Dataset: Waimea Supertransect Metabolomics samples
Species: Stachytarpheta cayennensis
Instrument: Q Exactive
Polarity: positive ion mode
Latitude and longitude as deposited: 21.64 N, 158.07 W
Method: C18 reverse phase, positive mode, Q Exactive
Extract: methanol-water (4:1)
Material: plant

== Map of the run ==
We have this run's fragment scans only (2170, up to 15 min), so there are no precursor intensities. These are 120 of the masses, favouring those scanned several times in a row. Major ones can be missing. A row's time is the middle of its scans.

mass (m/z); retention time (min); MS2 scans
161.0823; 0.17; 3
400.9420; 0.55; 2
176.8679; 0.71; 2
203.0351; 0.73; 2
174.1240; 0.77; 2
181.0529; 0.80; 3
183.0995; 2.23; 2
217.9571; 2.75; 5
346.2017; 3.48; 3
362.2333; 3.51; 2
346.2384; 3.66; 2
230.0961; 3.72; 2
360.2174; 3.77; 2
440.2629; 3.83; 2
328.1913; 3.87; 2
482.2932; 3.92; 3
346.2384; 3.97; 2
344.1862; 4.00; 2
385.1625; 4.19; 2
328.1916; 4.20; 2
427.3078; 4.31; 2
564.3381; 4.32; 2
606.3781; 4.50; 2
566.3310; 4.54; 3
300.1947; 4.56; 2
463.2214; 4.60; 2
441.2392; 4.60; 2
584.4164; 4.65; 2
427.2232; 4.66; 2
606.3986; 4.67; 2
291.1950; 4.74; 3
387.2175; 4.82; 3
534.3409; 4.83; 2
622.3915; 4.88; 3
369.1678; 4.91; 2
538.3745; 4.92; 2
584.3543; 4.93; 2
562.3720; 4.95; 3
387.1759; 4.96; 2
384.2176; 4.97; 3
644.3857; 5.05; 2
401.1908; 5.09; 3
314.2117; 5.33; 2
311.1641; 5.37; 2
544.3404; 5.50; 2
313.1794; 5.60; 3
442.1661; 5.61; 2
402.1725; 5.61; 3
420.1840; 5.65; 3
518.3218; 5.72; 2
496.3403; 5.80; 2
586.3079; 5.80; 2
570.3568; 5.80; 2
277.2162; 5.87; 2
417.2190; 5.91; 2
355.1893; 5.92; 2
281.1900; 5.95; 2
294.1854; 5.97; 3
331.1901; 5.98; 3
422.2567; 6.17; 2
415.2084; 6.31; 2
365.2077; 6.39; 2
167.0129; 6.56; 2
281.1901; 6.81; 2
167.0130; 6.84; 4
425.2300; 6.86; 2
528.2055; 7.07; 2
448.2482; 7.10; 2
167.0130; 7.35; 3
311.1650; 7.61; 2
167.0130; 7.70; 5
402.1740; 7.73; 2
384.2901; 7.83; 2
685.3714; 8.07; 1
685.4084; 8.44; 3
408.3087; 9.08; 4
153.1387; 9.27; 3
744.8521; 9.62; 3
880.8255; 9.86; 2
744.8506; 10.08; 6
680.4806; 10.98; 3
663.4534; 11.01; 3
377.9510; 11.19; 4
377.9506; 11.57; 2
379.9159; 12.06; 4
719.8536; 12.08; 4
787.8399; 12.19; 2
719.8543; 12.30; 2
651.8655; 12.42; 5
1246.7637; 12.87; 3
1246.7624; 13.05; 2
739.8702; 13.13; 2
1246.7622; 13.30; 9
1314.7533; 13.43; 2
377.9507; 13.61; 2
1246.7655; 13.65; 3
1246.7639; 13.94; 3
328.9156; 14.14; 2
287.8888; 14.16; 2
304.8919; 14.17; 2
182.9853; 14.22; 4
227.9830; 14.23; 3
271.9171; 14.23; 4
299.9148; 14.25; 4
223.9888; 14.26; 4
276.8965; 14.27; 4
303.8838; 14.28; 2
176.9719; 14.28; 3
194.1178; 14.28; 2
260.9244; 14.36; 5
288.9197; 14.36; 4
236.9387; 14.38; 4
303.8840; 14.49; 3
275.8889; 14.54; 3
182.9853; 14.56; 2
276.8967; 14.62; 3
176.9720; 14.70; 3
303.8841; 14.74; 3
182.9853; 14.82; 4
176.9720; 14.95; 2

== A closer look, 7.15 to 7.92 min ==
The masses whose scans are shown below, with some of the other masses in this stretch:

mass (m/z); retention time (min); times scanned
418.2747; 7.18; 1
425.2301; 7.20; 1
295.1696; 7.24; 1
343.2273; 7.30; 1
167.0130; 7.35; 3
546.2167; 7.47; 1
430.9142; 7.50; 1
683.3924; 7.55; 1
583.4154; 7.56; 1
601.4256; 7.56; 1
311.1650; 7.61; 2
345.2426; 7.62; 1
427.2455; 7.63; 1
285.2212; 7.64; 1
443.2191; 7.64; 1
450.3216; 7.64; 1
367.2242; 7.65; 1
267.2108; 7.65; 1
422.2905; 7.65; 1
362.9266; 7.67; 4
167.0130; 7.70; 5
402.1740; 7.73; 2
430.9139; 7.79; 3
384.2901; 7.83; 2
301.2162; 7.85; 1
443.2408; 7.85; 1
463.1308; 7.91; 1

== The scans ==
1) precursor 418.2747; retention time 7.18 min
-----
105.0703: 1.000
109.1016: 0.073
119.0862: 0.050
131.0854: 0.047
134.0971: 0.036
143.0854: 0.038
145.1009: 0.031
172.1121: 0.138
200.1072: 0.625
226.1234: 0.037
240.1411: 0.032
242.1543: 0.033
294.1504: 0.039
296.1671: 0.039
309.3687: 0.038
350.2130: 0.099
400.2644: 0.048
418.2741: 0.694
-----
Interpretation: Ion formula probably C28H36NO2+.
Peak assignments:
  105.0703 = C8H9+
  109.1016 = C8H13+
  119.0862 = C9H11+
  131.0854 = C10H11+
  172.1121 = C12H14N+
  200.1072 = C13H14NO+
  350.2130 = C23H28NO2+ (C5H8 lost)
  400.2644 = C28H34NO+ (H2O lost)
  418.2741 = C28H36NO2+ precursor

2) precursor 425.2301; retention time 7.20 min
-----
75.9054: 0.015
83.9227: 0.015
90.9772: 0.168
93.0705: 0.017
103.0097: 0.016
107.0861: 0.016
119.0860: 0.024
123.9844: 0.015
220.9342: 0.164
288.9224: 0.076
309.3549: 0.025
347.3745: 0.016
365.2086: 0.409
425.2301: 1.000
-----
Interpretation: Ion formula probably C24H34NaO5+. Another ion of the same compound would help confirm this.
Peak assignments:
  93.0705 = C7H9+
  119.0860 = C9H11+
  365.2086 = C22H30NaO3+ (C2H4O2 lost)
  425.2301 = C24H34NaO5+ precursor

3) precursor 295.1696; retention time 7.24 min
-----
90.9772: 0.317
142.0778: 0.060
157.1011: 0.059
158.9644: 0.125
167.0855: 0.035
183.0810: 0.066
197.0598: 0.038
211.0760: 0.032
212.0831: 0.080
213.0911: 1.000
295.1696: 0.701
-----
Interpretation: The ion is C20H23O2+.
Peak assignments:
  157.1011 = C12H13+ (C8H10O2 lost)
  183.0810 = C13H11O+ (C7H12O lost)
  213.0911 = C14H13O2+ (C6H10 lost)
  295.1696 = C20H23O2+ precursor

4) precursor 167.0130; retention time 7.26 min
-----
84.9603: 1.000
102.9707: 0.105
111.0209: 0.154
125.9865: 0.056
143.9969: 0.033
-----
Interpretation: Reads as inorganic or metal-containing ion.

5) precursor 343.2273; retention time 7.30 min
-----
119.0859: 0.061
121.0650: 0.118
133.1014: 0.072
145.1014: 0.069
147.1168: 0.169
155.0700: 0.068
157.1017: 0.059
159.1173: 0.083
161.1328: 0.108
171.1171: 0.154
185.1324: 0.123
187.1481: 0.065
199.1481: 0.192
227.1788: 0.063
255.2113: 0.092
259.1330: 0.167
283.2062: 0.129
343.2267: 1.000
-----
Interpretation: The ion is C22H31O3+.
Peak assignments:
  119.0859 = C9H11+
  121.0650 = C8H9O+
  133.1014 = C10H13+
  145.1014 = C11H13+ (C11H18O3 lost)
  147.1168 = C11H15+ (C11H16O3 lost)
  155.0700 = C8H11O3+ (C14H20 lost)
  157.1017 = C12H13+ (C10H18O3 lost)
  159.1173 = C12H15+ (C10H16O3 lost)
  161.1328 = C12H17+ (C10H14O3 lost)
  171.1171 = C13H15+ (C9H16O3 lost)
  185.1324 = C14H17+ (C8H14O3 lost)
  187.1481 = C14H19+ (C8H12O3 lost)
  199.1481 = C15H19+ (C7H12O3 lost)
  255.2113 = C19H27+ (C3H4O3 lost)
  259.1330 = C16H19O3+ (C6H12 lost)
  283.2062 = C20H27O+ (C2H4O2 lost)
  343.2267 = C22H31O3+ precursor

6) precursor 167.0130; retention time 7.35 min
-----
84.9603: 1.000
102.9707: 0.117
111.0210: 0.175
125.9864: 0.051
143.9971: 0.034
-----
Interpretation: Reads as inorganic or metal-containing ion.

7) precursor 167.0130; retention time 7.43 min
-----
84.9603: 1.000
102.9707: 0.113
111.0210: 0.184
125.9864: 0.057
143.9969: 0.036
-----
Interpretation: Reads as inorganic or metal-containing ion.

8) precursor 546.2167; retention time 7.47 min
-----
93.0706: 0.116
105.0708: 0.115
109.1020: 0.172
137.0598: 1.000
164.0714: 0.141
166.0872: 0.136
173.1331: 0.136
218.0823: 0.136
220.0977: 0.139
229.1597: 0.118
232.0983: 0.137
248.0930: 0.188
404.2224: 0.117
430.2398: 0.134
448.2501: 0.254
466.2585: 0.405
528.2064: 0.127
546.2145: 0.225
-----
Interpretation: Precursor loses H2O to 528.2064. Formula candidates: C28H38NO6P2+, score 0.54; C28H36NO8S+, score 0.28. Top candidate: [M+H]+ of C28H37NO6P2. If C28H38NO6P2+: assigned product ions: 528.2064 C28H36NO5P2+, 430.2398 C28H32NO3+, 232.0983 C13H14NO3+, 229.1597 C16H21O+, 220.0977 C12H14NO3+, 218.0823 C12H12NO3+, 173.1331 C13H17+, 166.0872 C9H12NO2+, 164.0714 C9H10NO2+, 137.0598 C8H9O2+, 109.1020 C8H13+, 105.0708 C8H9+, 93.0706 C7H9+.

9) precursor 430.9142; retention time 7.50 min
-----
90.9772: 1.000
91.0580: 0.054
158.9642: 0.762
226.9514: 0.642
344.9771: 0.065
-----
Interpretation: Reads as salt cluster ion.

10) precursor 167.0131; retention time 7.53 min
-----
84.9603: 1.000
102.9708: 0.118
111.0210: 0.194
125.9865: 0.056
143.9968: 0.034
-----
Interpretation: Reads as inorganic or metal-containing ion.

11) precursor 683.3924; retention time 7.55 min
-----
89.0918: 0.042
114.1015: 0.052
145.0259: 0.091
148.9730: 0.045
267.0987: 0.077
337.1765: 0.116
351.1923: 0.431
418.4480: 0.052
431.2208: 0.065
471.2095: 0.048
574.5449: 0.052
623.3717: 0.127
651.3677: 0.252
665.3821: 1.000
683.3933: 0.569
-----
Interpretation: Precursor loses H2O to 665.3821, CH4O to 651.3677, C2H4O2 to 623.3717.

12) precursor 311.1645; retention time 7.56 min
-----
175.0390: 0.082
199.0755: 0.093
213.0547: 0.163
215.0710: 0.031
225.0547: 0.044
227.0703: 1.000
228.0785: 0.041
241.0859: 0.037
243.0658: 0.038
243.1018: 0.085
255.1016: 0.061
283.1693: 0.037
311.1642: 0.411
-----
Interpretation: The ion is C20H23O3+.
Peak assignments:
  175.0390 = C10H7O3+ (C10H16 lost)
  199.0755 = C13H11O2+ (C7H12O lost)
  213.0547 = C13H9O3+ (C7H14 lost)
  225.0547 = C14H9O3+ (C6H14 lost)
  227.0703 = C14H11O3+ (C6H12 lost)
  243.1018 = C15H15O3+ (C5H8 lost)
  255.1016 = C16H15O3+ (C4H8 lost)
  311.1642 = C20H23O3+ precursor

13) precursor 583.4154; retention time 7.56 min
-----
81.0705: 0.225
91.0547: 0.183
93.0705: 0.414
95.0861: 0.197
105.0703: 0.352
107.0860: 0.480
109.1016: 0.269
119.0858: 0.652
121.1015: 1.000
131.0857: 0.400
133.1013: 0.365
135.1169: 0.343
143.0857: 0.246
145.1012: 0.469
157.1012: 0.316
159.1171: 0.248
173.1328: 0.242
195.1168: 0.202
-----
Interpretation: The ion is C40H55O3+. Likely class: Prenol lipids.
Peak assignments:
  81.0705 = C6H9+
  91.0547 = C7H7+
  93.0705 = C7H9+
  95.0861 = C7H11+
  105.0703 = C8H9+
  107.0860 = C8H11+
  109.1016 = C8H13+
  119.0858 = C9H11+
  121.1015 = C9H13+
  131.0857 = C10H11+
  133.1013 = C10H13+
  135.1169 = C10H15+
  143.0857 = C11H11+
  145.1012 = C11H13+
  157.1012 = C12H13+
  159.1171 = C12H15+
  173.1328 = C13H17+
  195.1168 = C15H15+

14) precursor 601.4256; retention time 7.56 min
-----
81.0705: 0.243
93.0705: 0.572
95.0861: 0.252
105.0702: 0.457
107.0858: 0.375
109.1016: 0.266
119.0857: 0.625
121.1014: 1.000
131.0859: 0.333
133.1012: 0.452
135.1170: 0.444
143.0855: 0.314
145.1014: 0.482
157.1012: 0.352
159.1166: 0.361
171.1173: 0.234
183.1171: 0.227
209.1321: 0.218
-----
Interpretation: The ion is C40H57O4+. Likely class: Prenol lipids.
Peak assignments:
  81.0705 = C6H9+
  93.0705 = C7H9+
  95.0861 = C7H11+
  105.0702 = C8H9+
  107.0858 = C8H11+
  109.1016 = C8H13+
  119.0857 = C9H11+
  121.1014 = C9H13+
  131.0859 = C10H11+
  133.1012 = C10H13+
  135.1170 = C10H15+
  143.0855 = C11H11+
  145.1014 = C11H13+
  157.1012 = C12H13+
  159.1166 = C12H15+
  171.1173 = C13H15+
  183.1171 = C14H15+
  209.1321 = C16H17+

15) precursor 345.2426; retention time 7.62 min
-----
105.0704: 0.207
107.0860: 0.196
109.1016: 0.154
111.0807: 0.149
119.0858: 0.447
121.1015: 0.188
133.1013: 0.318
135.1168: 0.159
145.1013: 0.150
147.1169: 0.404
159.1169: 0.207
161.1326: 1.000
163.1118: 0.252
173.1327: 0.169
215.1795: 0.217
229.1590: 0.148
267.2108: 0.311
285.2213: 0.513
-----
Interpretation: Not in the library, but it fragments like FA 20:5 ethyl ester offset by +13.9793 = +O -H2. That gives C22H32O3 ([M+H]+). Treat the relationship as a lead only.
Peak assignments:
  105.0704 = C8H9+
  107.0860 = C8H11+
  109.1016 = C8H13+
  119.0858 = C9H11+
  121.1015 = C9H13+
  133.1013 = C10H13+
  135.1168 = C10H15+
  145.1013 = C11H13+
  147.1169 = C11H15+ (C11H18O3 lost)
  159.1169 = C12H15+ (C10H18O3 lost)
  161.1326 = C12H17+ (C10H16O3 lost)
  163.1118 = C11H15O+ (C11H18O2 lost)
  173.1327 = C13H17+ (C9H16O3 lost)
  267.2108 = C20H27+ (C2H6O3 lost)
  285.2213 = C20H29O+ (C2H4O2 lost)

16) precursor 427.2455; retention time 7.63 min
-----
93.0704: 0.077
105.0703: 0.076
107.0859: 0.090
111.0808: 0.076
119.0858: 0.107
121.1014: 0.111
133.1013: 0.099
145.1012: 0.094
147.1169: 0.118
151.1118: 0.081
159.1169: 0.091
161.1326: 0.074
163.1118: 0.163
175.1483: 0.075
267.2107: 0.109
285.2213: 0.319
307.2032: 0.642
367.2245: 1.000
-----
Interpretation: C24H36NaO5+; most likely C24H36O5 as [M+Na]+. No structure assigned. Likely class: Prenol lipids.
Peak assignments:
  93.0704 = C7H9+
  105.0703 = C8H9+
  107.0859 = C8H11+
  111.0808 = C7H11O+
  119.0858 = C9H11+
  121.1014 = C9H13+
  133.1013 = C10H13+
  145.1012 = C11H13+
  147.1169 = C11H15+
  151.1118 = C10H15O+
  159.1169 = C12H15+
  161.1326 = C12H17+
  163.1118 = C11H15O+
  175.1483 = C13H19+
  267.2107 = C20H27+ (C4H9NaO5 lost)
  285.2213 = C20H29O+ (C4H7NaO4 lost)
  307.2032 = C20H28NaO+ (C4H8O4 lost)
  367.2245 = C22H32NaO3+ (C2H4O2 lost)

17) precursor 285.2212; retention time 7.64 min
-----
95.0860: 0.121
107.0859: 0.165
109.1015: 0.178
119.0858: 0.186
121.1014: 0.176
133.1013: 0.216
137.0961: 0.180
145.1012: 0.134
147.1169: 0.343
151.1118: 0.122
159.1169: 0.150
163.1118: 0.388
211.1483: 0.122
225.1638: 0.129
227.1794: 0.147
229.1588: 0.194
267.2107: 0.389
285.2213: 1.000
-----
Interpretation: The ion is C20H29O+.
Peak assignments:
  95.0860 = C7H11+ (C13H18O lost)
  107.0859 = C8H11+ (C12H18O lost)
  109.1015 = C8H13+ (C12H16O lost)
  119.0858 = C9H11+ (C11H18O lost)
  121.1014 = C9H13+ (C11H16O lost)
  133.1013 = C10H13+ (C10H16O lost)
  137.0961 = C9H13O+ (C11H16 lost)
  145.1012 = C11H13+ (C9H16O lost)
  147.1169 = C11H15+ (C9H14O lost)
  151.1118 = C10H15O+ (C10H14 lost)
  159.1169 = C12H15+ (C8H14O lost)
  163.1118 = C11H15O+ (C9H14 lost)
  211.1483 = C16H19+ (C4H10O lost)
  225.1638 = C17H21+ (C3H8O lost)
  227.1794 = C17H23+ (C3H6O lost)
  229.1588 = C16H21O+ (C4H8 lost)
  267.2107 = C20H27+ (H2O lost)
  285.2213 = C20H29O+ precursor

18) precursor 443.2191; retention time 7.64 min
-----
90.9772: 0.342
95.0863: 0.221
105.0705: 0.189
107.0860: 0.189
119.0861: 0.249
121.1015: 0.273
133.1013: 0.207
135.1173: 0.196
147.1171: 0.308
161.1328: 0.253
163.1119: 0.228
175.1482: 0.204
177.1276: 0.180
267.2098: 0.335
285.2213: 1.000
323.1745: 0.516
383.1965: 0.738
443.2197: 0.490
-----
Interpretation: Comes out with scan 16, and the two masses fit one molecule, C24H36O5, as [M+Na]+ there and [M+K]+ here. The ion is then C24H36KO5+.
Peak assignments:
  95.0863 = C7H11+
  105.0705 = C8H9+
  107.0860 = C8H11+
  119.0861 = C9H11+
  121.1015 = C9H13+
  133.1013 = C10H13+
  135.1173 = C10H15+
  147.1171 = C11H15+
  161.1328 = C12H17+
  163.1119 = C11H15O+
  175.1482 = C13H19+
  177.1276 = C12H17O+
  285.2213 = C20H29O+ (C4H7KO4 lost)
  443.2197 = C24H36KO5+ precursor

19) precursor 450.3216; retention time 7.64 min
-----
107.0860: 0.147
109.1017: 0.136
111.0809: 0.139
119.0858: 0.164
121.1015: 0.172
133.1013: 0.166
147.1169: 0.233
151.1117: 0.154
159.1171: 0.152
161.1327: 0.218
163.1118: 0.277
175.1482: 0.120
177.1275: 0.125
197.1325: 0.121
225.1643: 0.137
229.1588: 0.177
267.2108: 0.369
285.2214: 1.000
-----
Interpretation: C26H44NO5+; most likely C26H40O5 as [M+NH4]+. No structure assigned.
Peak assignments:
  107.0860 = C8H11+
  109.1017 = C8H13+
  111.0809 = C7H11O+
  119.0858 = C9H11+
  121.1015 = C9H13+
  133.1013 = C10H13+
  147.1169 = C11H15+
  151.1117 = C10H15O+
  159.1171 = C12H15+
  161.1327 = C12H17+
  163.1118 = C11H15O+
  175.1482 = C13H19+
  177.1275 = C12H17O+
  197.1325 = C15H17+
  225.1643 = C17H21+
  229.1588 = C16H21O+
  285.2214 = C20H29O+ (C6H15NO4 lost)

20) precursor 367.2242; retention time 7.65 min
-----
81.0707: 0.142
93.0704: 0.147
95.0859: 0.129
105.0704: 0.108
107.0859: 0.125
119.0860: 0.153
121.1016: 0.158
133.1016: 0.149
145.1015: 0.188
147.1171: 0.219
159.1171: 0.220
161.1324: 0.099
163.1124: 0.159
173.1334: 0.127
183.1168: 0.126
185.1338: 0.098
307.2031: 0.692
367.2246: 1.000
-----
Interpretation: Elutes with scan 15, and the two masses fit one molecule, C22H32O3, as [M+H]+ there and [M+Na]+ here. So this ion is probably C22H32NaO3+.
Peak assignments:
  81.0707 = C6H9+
  93.0704 = C7H9+
  95.0859 = C7H11+
  105.0704 = C8H9+
  107.0859 = C8H11+
  119.0860 = C9H11+
  121.1016 = C9H13+
  133.1016 = C10H13+
  145.1015 = C11H13+
  147.1171 = C11H15+
  159.1171 = C12H15+
  161.1324 = C12H17+
  163.1124 = C11H15O+
  173.1334 = C13H17+ (C9H15NaO3 lost)
  183.1168 = C14H15+ (C8H17NaO3 lost)
  185.1338 = C14H17+ (C8H15NaO3 lost)
  307.2031 = C20H28NaO+ (C2H4O2 lost)
  367.2246 = C22H32NaO3+ precursor

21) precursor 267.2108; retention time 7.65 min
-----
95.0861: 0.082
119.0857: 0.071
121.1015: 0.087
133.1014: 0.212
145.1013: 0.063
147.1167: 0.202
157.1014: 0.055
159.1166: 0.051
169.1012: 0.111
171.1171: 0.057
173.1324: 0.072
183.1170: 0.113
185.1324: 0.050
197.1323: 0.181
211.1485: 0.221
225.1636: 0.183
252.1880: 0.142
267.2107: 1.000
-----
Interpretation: The ion is C20H27+.
Peak assignments:
  95.0861 = C7H11+ (C13H16 lost)
  119.0857 = C9H11+ (C11H16 lost)
  121.1015 = C9H13+ (C11H14 lost)
  133.1014 = C10H13+ (C10H14 lost)
  145.1013 = C11H13+ (C9H14 lost)
  147.1167 = C11H15+ (C9H12 lost)
  157.1014 = C12H13+ (C8H14 lost)
  159.1166 = C12H15+ (C8H12 lost)
  169.1012 = C13H13+ (C7H14 lost)
  171.1171 = C13H15+ (C7H12 lost)
  173.1324 = C13H17+ (C7H10 lost)
  183.1170 = C14H15+ (C6H12 lost)
  185.1324 = C14H17+ (C6H10 lost)
  197.1323 = C15H17+ (C5H10 lost)
  211.1485 = C16H19+ (C4H8 lost)
  225.1636 = C17H21+ (C3H6 lost)
  252.1880 = C19H24+•
  267.2107 = C20H27+ precursor

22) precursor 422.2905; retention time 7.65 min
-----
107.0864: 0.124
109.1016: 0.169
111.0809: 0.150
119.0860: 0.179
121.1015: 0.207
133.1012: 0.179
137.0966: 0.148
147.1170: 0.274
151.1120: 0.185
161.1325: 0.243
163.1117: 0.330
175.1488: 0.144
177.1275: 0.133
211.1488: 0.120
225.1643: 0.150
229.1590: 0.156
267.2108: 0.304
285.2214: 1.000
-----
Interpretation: Comes out with scan 16, and the two masses fit one molecule, C24H36O5, as [M+Na]+ there and [M+NH4]+ here. So this ion is probably C24H40NO5+.
Peak assignments:
  107.0864 = C8H11+
  109.1016 = C8H13+
  111.0809 = C7H11O+
  119.0860 = C9H11+
  121.1015 = C9H13+
  133.1012 = C10H13+
  137.0966 = C9H13O+
  147.1170 = C11H15+
  151.1120 = C10H15O+
  161.1325 = C12H17+
  163.1117 = C11H15O+
  175.1488 = C13H19+
  177.1275 = C12H17O+
  211.1488 = C16H19+
  225.1643 = C17H21+
  229.1590 = C16H21O+ (C8H19NO4 lost)
  285.2214 = C20H29O+ (C4H11NO4 lost)

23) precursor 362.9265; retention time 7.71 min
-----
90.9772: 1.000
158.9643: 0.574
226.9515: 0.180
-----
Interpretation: Reads as salt cluster ion.

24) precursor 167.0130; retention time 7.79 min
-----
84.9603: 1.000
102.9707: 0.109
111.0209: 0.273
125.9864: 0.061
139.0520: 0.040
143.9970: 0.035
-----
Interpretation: Reads as inorganic or metal-containing ion.

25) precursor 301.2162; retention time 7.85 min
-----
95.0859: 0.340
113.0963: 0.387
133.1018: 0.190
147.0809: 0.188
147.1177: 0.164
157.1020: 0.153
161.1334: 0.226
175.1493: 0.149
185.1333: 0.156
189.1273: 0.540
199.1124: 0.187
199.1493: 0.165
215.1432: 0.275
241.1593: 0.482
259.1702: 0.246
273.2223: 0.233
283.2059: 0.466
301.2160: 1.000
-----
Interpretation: The ion is C20H29O2+.
Peak assignments:
  95.0859 = C7H11+
  113.0963 = C7H13O+ (C13H16O lost)
  133.1018 = C10H13+ (C10H16O2 lost)
  147.0809 = C10H11O+ (C10H18O lost)
  147.1177 = C11H15+ (C9H14O2 lost)
  157.1020 = C12H13+ (C8H16O2 lost)
  161.1334 = C12H17+ (C8H12O2 lost)
  175.1493 = C13H19+ (C7H10O2 lost)
  185.1333 = C14H17+ (C6H12O2 lost)
  189.1273 = C13H17O+ (C7H12O lost)
  199.1124 = C14H15O+ (C6H14O lost)
  199.1493 = C15H19+ (C5H10O2 lost)
  215.1432 = C15H19O+ (C5H10O lost)
  241.1593 = C17H21O+ (C3H8O lost)
  259.1702 = C17H23O2+ (C3H6 lost)
  273.2223 = C19H29O+ (CO lost)
  283.2059 = C20H27O+ (H2O lost)
  301.2160 = C20H29O2+ precursor

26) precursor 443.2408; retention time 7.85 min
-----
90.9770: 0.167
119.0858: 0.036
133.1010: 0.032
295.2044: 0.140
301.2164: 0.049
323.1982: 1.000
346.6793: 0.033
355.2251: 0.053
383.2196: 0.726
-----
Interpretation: C24H36NaO6+; most likely C24H36O6 as [M+Na]+. No structure assigned.
Peak assignments:
  295.2044 = C19H28NaO+ (C5H8O5 lost)
  301.2164 = C20H29O2+ (C4H7NaO4 lost)
  323.1982 = C20H28NaO2+ (C4H8O4 lost)
  355.2251 = C21H32NaO3+ (C3H4O3 lost)
  383.2196 = C22H32NaO4+ (C2H4O2 lost)

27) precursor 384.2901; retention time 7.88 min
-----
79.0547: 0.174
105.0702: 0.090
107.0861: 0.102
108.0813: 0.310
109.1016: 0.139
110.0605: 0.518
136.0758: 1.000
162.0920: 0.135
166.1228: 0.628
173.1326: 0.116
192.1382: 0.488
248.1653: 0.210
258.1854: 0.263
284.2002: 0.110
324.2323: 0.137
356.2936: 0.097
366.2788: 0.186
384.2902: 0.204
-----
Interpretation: The ion is C25H38NO2+.
Peak assignments:
  79.0547 = C6H7+
  105.0702 = C8H9+
  107.0861 = C8H11+
  108.0813 = C7H10N+
  109.1016 = C8H13+
  110.0605 = C6H8NO+
  136.0758 = C8H10NO+
  162.0920 = C10H12NO+
  166.1228 = C10H16NO+
  173.1326 = C13H17+
  192.1382 = C12H18NO+ (C13H20O lost)
  248.1653 = C15H22NO2+ (C10H16 lost)
  258.1854 = C17H24NO+ (C8H14O lost)
  324.2323 = C22H30NO+ (C3H8O lost)
  366.2788 = C25H36NO+ (H2O lost)
  384.2902 = C25H38NO2+ precursor

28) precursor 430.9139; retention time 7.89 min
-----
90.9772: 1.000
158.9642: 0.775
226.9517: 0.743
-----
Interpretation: Reads as salt cluster ion.

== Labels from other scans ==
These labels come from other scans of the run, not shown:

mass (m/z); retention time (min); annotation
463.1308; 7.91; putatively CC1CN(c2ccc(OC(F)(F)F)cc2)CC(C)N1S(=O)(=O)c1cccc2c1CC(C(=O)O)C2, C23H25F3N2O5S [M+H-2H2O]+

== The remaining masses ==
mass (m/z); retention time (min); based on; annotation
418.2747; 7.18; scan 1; tentatively C28H36NO2+
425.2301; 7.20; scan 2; tentatively C24H34NaO5+
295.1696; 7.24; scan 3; C20H23O2+
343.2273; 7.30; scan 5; C22H31O3+
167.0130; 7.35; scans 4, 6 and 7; probably an inorganic or metal-containing ion
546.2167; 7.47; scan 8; no label
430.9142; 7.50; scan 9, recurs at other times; probably a salt cluster ion (perhaps background, or a peak's tail)
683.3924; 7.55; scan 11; no label
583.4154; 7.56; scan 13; C40H55O3+
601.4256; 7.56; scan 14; C40H57O4+
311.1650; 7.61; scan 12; C20H23O3+
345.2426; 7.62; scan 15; probably C22H32O3 [M+H]+
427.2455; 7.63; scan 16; probably C24H36O5 [M+Na]+
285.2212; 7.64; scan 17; C20H29O+
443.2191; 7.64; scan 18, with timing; probably [M+K]+ of the molecule that gives 427.2455 (C24H36O5)
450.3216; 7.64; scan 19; probably C26H40O5 [M+NH4]+
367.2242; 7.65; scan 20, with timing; probably [M+Na]+ of the molecule that gives 345.2426 (C22H32O3)
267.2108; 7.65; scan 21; C20H27+
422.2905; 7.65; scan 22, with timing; probably [M+NH4]+ of the molecule that gives 427.2455 (C24H36O5)
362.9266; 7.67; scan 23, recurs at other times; probably a salt cluster ion (perhaps background, or a peak's tail)
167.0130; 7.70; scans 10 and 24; probably an inorganic or metal-containing ion
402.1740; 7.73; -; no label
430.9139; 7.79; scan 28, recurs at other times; probably a salt cluster ion (perhaps background, or a peak's tail)
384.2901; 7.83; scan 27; C25H38NO2+
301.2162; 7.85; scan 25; C20H29O2+
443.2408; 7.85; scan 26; probably C24H36O6 [M+Na]+

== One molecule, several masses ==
- At 7.62 min, 2 masses probably come from one molecule, C22H32O3: 345.2426 [M+H]+ and 367.2242 [M+Na]+.
- At 7.63 min, 3 masses probably come from one molecule, C24H36O5: 427.2455 [M+Na]+, 422.2905 [M+NH4]+ and 443.2191 [M+K]+.